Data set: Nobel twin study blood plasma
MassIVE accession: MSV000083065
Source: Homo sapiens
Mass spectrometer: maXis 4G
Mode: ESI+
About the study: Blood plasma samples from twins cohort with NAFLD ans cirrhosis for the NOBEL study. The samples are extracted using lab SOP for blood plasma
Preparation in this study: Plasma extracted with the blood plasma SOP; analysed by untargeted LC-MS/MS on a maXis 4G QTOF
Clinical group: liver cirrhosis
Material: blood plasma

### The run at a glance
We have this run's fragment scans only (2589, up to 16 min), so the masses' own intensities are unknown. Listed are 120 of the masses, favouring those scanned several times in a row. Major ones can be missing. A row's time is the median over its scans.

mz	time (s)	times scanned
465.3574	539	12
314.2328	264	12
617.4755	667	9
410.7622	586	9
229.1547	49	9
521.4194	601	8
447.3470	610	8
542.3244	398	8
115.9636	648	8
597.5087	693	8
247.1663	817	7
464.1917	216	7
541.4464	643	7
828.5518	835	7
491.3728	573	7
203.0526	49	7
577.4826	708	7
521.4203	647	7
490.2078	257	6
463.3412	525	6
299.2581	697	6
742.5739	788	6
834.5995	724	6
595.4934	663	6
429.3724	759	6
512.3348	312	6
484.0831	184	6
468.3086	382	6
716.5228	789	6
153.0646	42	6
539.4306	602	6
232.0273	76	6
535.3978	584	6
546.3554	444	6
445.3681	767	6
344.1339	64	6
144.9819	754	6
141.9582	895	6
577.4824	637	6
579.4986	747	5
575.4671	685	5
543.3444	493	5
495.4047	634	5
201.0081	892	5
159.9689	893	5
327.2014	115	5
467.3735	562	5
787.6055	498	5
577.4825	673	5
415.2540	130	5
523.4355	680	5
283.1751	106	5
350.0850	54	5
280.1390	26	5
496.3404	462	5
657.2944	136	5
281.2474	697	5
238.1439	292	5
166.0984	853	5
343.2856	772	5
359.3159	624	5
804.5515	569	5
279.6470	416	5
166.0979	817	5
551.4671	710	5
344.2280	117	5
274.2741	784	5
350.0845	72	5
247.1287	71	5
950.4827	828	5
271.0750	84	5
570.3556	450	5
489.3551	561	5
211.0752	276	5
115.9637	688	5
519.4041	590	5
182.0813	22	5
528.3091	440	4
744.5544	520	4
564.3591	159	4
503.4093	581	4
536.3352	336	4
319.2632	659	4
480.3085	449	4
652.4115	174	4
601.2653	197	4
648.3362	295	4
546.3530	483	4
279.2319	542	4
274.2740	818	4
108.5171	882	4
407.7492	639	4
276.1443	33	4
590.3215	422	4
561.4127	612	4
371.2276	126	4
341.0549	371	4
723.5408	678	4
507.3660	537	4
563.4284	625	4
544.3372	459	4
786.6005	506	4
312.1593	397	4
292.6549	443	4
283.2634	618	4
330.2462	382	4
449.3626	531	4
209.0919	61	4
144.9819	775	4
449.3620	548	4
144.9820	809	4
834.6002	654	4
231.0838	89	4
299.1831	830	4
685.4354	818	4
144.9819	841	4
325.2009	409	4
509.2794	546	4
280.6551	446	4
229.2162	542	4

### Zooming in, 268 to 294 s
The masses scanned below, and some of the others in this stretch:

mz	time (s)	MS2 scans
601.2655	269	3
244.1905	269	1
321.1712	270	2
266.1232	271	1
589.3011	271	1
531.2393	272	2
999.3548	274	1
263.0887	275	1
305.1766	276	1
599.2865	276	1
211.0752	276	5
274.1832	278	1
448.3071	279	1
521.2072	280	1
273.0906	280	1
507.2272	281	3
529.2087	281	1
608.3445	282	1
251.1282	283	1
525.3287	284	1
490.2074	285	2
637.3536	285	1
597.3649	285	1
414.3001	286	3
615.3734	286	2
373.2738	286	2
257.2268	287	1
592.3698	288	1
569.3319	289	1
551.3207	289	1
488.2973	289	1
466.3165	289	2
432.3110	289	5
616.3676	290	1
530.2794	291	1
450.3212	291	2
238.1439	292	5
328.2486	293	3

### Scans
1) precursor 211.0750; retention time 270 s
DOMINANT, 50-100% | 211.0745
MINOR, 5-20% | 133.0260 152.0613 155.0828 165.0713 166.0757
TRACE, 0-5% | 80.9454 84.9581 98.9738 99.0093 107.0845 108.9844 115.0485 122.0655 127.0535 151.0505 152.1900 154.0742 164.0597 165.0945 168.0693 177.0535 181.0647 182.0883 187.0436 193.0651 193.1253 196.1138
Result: Ion formula probably C14H11O2+.

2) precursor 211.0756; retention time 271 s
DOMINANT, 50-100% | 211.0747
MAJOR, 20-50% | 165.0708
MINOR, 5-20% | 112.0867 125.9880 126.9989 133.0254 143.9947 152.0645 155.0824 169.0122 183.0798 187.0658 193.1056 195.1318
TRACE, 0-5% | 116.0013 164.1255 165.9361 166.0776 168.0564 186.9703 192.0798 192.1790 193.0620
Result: Ion formula probably C14H11O2+. Another ion of the same compound would help confirm this.

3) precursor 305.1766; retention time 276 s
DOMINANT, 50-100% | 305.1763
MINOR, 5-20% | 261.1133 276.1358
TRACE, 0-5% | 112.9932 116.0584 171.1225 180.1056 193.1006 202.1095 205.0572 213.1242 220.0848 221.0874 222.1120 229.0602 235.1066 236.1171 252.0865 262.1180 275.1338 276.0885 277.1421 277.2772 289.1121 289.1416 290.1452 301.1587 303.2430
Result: Ion formula probably C19H21N4+.
Structure candidates for C19H20N4 [M+H]+, most likely first: CCCc1nc2c(C)cc(-c3nc4ccccc4n3C)cc2[nH]1, p=0.38 | other, p=0.62
Fragment ions: 236.1171 C15H14N3+ | 261.1133 C16H13N4+ | 276.1358 C17H16N4+• | 305.1763 C19H21N4+ precursor

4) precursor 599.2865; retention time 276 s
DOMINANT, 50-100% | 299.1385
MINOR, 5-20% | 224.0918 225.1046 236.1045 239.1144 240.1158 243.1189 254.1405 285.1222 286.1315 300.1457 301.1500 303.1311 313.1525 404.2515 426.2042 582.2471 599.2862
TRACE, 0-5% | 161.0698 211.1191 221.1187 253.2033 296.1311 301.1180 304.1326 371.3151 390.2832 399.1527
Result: Ion C34H39N4O6+, likely [M+H]+ of C34H38N4O6; structure open. Likely class: Tetrapyrroles and derivatives.
Structure candidates for C34H38N4O6 [M+H]+, most likely first: CC=C1C(=Cc2[nH]c(C=c3[nH]c4c(c3CCC(=O)O)CCCC3=C(CC)C(=O)N=C3C=4)c(CCC(=O)O)c2C)NC(=O)C1C, p=0.08 | C=CC1=C(C)C(=Cc2[nH]c(Cc3[nH]c(C=C4NC(=O)C(C)=C4C=C)c(C)c3CCC(=O)O)c(CCC(=O)OC)c2C)NC1=O, p=0.06 | CC=CC1=C(C)C(C=c2[nH]c(=Cc3[nH]c(C=C4NC(=O)C(C)C4=CC)c(C)c3CCC(=O)O)c(CCC(=O)O)c2C)=NC1=O, p=0.04 | other, p=0.82
Fragment ions: 211.1191 C9H15N4O2+ | 224.0918 C11H14NO4+ | 285.1222 C16H17N2O3+ | 299.1385 C17H19N2O3+ | 300.1457 C17H20N2O3+• | 301.1180 C16H17N2O4+ | 599.2862 C34H39N4O6+ precursor

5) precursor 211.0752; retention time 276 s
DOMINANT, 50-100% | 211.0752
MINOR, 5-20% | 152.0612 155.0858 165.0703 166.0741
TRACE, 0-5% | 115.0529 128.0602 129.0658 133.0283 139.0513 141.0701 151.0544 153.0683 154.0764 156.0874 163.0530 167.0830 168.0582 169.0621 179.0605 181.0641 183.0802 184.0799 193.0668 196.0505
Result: Ion formula probably C14H11O2+. Another ion of the same compound would help confirm this.
Fragment ions: 133.0283 C8H5O2+ | 141.0701 C11H9+ | 151.0544 C12H7+ | 152.0612 C12H8+• | 154.0764 C12H10+• | 155.0858 C12H11+ | 163.0530 C13H7+ | 165.0703 C13H9+ | 181.0641 C13H9O+ | 183.0802 C13H11O+ | 211.0752 C14H11O2+ precursor

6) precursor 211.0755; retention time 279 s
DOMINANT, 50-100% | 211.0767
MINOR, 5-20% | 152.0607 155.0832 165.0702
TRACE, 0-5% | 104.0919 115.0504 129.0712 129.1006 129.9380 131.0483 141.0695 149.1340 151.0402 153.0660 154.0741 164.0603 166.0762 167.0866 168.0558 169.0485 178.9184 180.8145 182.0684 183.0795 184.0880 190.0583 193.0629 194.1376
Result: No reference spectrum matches. No formula scored well. Losses from the precursor: CO to 183.0795, CH2O2 to 165.0702. Fragments with one fitting formula: 141.0695 C11H9+.

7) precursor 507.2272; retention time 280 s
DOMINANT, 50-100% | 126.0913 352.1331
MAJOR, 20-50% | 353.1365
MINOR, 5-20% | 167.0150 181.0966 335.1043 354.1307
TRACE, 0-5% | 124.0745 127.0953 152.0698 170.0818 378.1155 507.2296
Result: [M+H]+ of C24H34N4O6S; a weak lead is Hydroxy Glimepiride, CCC1=C(C)CN(C(=O)NCCc2ccc(S(=O)(=O)NC(=O)NC3CCC(CO)CC3)cc2)C1=O or something close to it.
Structure candidates for C24H34N4O6S [M+H]+, most likely first: Hydroxy Glimepiride, CCC1=C(C)CN(C(=O)NCCc2ccc(S(=O)(=O)NC(=O)NC3CCC(CO)CC3)cc2)C1=O, p=0.41 | other, p=0.59
Fragment ions: 126.0913 C7H12NO+ | 167.0150 C8H7O2S+ | 181.0966 C9H13N2O2+ | 335.1043 C16H19N2O4S+ | 352.1331 C18H24O5S+• | 507.2296 C24H35N4O6S+ precursor

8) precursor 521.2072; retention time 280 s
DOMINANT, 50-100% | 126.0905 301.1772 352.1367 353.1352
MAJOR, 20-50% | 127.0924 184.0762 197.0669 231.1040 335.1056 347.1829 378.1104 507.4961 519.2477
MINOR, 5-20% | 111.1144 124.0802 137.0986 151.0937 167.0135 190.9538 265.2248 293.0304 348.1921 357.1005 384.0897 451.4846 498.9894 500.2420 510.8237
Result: Ion formula probably C24H33N4O7S+.
Structure candidates for C24H32N4O7S [M+H]+, most likely first: CCC1=C(C)CN(C(=O)NCCc2ccc(S(=O)(=O)NC(=O)NC3CCC(C(=O)O)CC3)cc2)C1=O, p=0.31 | CCC1=C(C)CN(C(=O)NCCc2ccccc2S(=O)(=O)NC(=O)NC2CCC(C(=O)O)CC2)C1=O (in silico), p=0.04 | CCC1=C(C)CN(C(=O)NCCc2cccc(S(=O)(=O)NC(=O)NC3CCC(C(=O)O)CC3)c2)C1=O (in silico), p=0.04 | other, p=0.61
Fragment ions: 126.0905 C7H12NO+ | 167.0135 C6H5N3OS+• | 184.0762 C12H10NO+ | 197.0669 C7H9N4O3+ | 231.1040 C11H19O3S+ | 293.0304 C8H11N3O7S+• | 301.1772 C17H23N3O2+• | 335.1056 C16H19N2O4S+ | 347.1829 C18H25N3O4+• | 353.1352 C19H19N3O4+• | 378.1104 C17H20N3O5S+

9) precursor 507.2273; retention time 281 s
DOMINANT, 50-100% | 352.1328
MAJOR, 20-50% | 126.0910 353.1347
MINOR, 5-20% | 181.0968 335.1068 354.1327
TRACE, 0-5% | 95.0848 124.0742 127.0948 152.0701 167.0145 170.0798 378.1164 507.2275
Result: [M+H]+ of C24H34N4O6S; a weak lead is Hydroxy Glimepiride, CCC1=C(C)CN(C(=O)NCCc2ccc(S(=O)(=O)NC(=O)NC3CCC(CO)CC3)cc2)C1=O or something close to it.
Structure candidates for C24H34N4O6S [M+H]+, most likely first: Hydroxy Glimepiride, CCC1=C(C)CN(C(=O)NCCc2ccc(S(=O)(=O)NC(=O)NC3CCC(CO)CC3)cc2)C1=O, p=0.41 | other, p=0.59
Fragment ions: 126.0910 C7H12NO+ | 152.0701 C8H10NO2+ | 181.0968 C9H13N2O2+ | 354.1327 C20H20NO5+ | 507.2275 C24H35N4O6S+ precursor

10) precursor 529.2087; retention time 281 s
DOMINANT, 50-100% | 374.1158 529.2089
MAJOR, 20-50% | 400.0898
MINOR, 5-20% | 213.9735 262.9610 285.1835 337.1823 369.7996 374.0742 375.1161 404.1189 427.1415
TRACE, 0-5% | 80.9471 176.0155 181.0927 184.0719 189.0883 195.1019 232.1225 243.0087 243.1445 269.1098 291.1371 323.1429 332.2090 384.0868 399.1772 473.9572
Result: Comes out with scan 7, and the two masses fit one molecule, C24H34N4O6S, as [M+H]+ there and [M+Na]+ here. The ion is then C24H34N4NaO6S+.
Structure candidates for C24H34N4O6S [M+Na]+, most likely first: Hydroxy Glimepiride, CCC1=C(C)CN(C(=O)NCCc2ccc(S(=O)(=O)NC(=O)NC3CCC(CO)CC3)cc2)C1=O, p=0.38 | CCC1=C(C)CN(C(=O)NCCc2cccc(S(=O)(=O)NC(=O)NC3CCC(CO)CC3)c2)C1=O (in silico), p=0.03 | CCC1=C(C)CN(C(=O)NCCc2cccc(S(=O)(=O)NC(=O)NC3CCC(C)CC3O)c2)C1=O (in silico), p=0.03 | other, p=0.56
Fragment ions: 181.0927 C4H13N4O4+ | 189.0883 C10H14NaO2+ | 195.1019 C11H15O3+ | 243.0087 C11H8NaO3S+ | 243.1445 C10H19N4O3+ | 285.1835 C19H25O2+ | 323.1429 C19H24NaOS+ | 332.2090 C20H27N3Na+ | 337.1823 C19H29O3S+ | 374.1158 C18H20N3O4S+ | 375.1161 C22H19N2O2S+ | 384.0868 C18H19NNaO5S+ | 427.1415 C21H23N4O4S+ | 529.2089 C24H34N4NaO6S+ precursor

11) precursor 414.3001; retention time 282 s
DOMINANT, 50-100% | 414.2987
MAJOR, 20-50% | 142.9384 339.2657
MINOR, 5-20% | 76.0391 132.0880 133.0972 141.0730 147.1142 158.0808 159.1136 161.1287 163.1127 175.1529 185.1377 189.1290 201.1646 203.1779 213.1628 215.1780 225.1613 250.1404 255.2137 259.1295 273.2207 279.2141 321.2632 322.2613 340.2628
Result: The ion is C26H40NO3+.

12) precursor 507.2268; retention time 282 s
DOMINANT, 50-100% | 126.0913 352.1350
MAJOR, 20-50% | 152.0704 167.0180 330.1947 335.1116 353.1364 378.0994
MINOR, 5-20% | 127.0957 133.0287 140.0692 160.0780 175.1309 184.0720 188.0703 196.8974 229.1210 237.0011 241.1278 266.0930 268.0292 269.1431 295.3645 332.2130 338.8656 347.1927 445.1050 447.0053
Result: Ion formula probably C24H35N4O6S+.
Structure candidates for C24H34N4O6S [M+H]+, most likely first: Hydroxy Glimepiride, CCC1=C(C)CN(C(=O)NCCc2ccc(S(=O)(=O)NC(=O)NC3CCC(CO)CC3)cc2)C1=O, p=0.31 | CCC1=C(C)CN(C(=O)NCCc2cccc(S(=O)(=O)NC(=O)NC3CCC(C)(O)CC3)c2)C1=O (in silico), p=0.03 | other, p=0.66
Fragment ions: 126.0913 C7H12NO+ | 133.0287 C8H5O2+ | 140.0692 C5H8N4O+• | 152.0704 C8H10NO2+ | 160.0780 C7H14NOS+ | 184.0720 C7H10N3O3+ | 188.0703 C11H10NO2+ | 229.1210 C15H17O2+ | 269.1431 C12H21N4OS+ | 330.1947 C22H24N3+ | 347.1927 C14H27N4O6+ | 352.1350 C21H22NO2S+ | 378.0994 C18H20NO6S+

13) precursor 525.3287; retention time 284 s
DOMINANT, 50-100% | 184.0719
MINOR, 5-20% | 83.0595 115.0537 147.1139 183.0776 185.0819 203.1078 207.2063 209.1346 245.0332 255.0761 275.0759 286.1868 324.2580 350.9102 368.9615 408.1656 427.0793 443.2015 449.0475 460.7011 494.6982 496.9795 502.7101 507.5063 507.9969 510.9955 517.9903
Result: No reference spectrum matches. No formula scored well. Fragments with one fitting formula: 115.0537 C9H7+.

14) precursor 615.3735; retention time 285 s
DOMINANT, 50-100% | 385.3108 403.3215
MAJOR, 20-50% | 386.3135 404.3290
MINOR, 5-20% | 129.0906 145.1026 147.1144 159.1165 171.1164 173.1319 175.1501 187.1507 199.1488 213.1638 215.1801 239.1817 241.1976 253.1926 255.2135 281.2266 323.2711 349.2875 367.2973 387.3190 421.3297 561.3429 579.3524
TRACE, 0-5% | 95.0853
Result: Ion C32H55O11+, likely [M+H]+ of C32H54O11; structure open.

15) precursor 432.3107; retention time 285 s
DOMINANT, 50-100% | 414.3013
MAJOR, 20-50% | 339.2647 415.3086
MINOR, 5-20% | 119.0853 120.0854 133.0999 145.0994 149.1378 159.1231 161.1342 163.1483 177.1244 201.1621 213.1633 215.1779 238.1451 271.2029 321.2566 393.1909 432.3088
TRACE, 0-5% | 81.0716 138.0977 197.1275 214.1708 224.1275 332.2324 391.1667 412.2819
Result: The ion is C26H42NO4+.

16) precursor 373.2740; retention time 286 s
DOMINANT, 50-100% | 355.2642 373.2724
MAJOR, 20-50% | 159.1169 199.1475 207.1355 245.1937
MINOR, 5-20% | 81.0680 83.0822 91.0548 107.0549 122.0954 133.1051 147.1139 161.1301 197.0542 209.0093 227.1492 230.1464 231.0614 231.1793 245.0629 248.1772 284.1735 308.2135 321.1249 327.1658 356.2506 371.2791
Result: The ion is C24H37O3+.

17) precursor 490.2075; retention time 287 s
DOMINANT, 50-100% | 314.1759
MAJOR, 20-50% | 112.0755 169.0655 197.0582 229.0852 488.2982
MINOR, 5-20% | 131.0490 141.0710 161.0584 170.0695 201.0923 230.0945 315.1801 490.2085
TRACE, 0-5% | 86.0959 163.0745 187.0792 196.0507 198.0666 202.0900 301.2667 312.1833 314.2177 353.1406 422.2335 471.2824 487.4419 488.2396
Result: Ion formula probably C25H32NO9+. A better scan would help confirm this.

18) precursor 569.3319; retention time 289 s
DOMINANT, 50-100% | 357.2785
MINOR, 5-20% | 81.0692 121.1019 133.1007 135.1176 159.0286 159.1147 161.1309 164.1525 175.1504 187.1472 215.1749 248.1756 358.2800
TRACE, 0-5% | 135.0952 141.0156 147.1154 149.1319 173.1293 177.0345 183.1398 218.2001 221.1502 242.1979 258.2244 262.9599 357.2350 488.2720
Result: [M+H]+ of C30H48O10; a weak lead is CC(CCC(=O)O)C1CCC2C3C(O)CC4CC(OC5OC(C(=O)O)C(O)C(O)C5O)CCC4(C)C3CCC12C or something close to it. Likely class: Steroids and steroid derivatives.
Fragment ions: 81.0692 C6H9+ | 133.1007 C10H13+ | 159.0286 C6H7O5+ | 187.1472 C14H19+ | 357.2785 C24H37O2+

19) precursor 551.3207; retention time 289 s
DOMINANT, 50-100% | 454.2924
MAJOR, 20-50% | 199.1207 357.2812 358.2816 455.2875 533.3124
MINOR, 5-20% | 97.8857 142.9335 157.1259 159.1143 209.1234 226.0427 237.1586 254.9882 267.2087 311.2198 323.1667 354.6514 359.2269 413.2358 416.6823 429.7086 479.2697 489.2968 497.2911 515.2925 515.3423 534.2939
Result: The ion is C30H47O9+. Another ion of the same compound would help confirm this. Much of the strong signal is not assigned to this ion.

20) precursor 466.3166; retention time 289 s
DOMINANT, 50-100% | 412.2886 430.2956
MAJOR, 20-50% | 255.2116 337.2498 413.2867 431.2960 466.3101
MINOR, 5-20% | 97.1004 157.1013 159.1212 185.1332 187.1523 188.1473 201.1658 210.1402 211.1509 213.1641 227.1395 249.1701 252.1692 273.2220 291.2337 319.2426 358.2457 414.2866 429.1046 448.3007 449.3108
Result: The ion is C26H44NO6+. A better scan would help confirm this.

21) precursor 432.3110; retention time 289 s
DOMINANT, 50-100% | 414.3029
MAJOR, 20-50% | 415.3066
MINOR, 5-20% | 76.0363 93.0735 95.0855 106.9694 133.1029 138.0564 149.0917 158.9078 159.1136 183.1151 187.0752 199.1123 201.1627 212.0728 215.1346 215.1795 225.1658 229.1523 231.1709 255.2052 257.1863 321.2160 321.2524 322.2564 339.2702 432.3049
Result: The ion is C26H42NO4+.

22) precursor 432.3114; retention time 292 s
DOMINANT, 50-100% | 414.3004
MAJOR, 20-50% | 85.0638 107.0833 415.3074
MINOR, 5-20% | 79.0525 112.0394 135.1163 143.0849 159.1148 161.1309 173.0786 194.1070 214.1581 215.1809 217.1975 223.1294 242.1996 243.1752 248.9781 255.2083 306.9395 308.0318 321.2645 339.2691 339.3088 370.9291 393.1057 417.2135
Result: The ion is C26H42NO4+.
Fragment ions: 85.0638 C5H9O+ | 112.0394 C5H6NO2+ | 135.1163 C10H15+ | 143.0849 C11H11+ | 214.1581 C15H20N+ | 321.2645 C20H35NO2+• | 414.3004 C26H40NO3+ | 415.3074 C26H41NO3+•

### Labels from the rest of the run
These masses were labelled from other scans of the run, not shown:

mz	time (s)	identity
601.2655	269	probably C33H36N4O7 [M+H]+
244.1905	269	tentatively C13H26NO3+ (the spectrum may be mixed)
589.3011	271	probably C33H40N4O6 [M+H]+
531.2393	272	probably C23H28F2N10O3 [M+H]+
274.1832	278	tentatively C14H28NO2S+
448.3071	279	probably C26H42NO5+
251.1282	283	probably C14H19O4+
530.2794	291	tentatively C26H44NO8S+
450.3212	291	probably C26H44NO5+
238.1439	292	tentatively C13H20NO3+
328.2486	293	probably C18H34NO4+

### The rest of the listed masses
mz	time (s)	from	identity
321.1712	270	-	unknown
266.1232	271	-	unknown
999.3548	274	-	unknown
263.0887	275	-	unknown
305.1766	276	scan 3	tentatively C19H21N4+
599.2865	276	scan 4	probably C34H38N4O6 [M+H]+
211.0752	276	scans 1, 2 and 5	tentatively C14H11O2+
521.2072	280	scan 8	tentatively C24H33N4O7S+
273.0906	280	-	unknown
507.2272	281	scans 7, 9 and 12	tentatively Hydroxy Glimepiride or an isomer, C24H34N4O6S [M+H]+
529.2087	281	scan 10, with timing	probably [M+Na]+ of the molecule that gives 507.2272 (tentatively Hydroxy Glimepiride or an isomer)
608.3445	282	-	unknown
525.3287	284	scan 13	unknown
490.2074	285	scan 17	tentatively C25H32NO9+
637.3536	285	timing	probably [M+Na]+ of the molecule that gives 615.3734 (C32H54O11)
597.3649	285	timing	probably [M+H-H2O]+ of the molecule that gives 615.3734 (C32H54O11)
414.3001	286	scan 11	probably C26H40NO3+
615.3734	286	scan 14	probably C32H54O11 [M+H]+
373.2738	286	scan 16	probably C24H37O3+
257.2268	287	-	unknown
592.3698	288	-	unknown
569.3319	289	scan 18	tentatively CC(CCC(=O)O)C1CCC2C3C(O)CC4CC(OC5OC(C(=O)O)C(O)C(O)C5O)CCC4(C)C3CCC12C or an isomer, C30H48O10 [M+H]+
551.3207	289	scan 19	probably C30H47O9+ (the spectrum may be mixed)
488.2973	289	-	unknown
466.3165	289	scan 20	probably C26H44NO6+
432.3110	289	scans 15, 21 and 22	probably C26H42NO4+
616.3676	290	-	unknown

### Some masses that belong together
- At 281 s, 2 masses probably come from one molecule, tentatively Hydroxy Glimepiride or an isomer (C24H34N4O6S): 507.2272 [M+H]+ and 529.2087 [M+Na]+.
- At 286 s, 3 masses probably come from one molecule, C32H54O11: 615.3734 [M+H]+, 637.3536 [M+Na]+ and 597.3649 [M+H-H2O]+.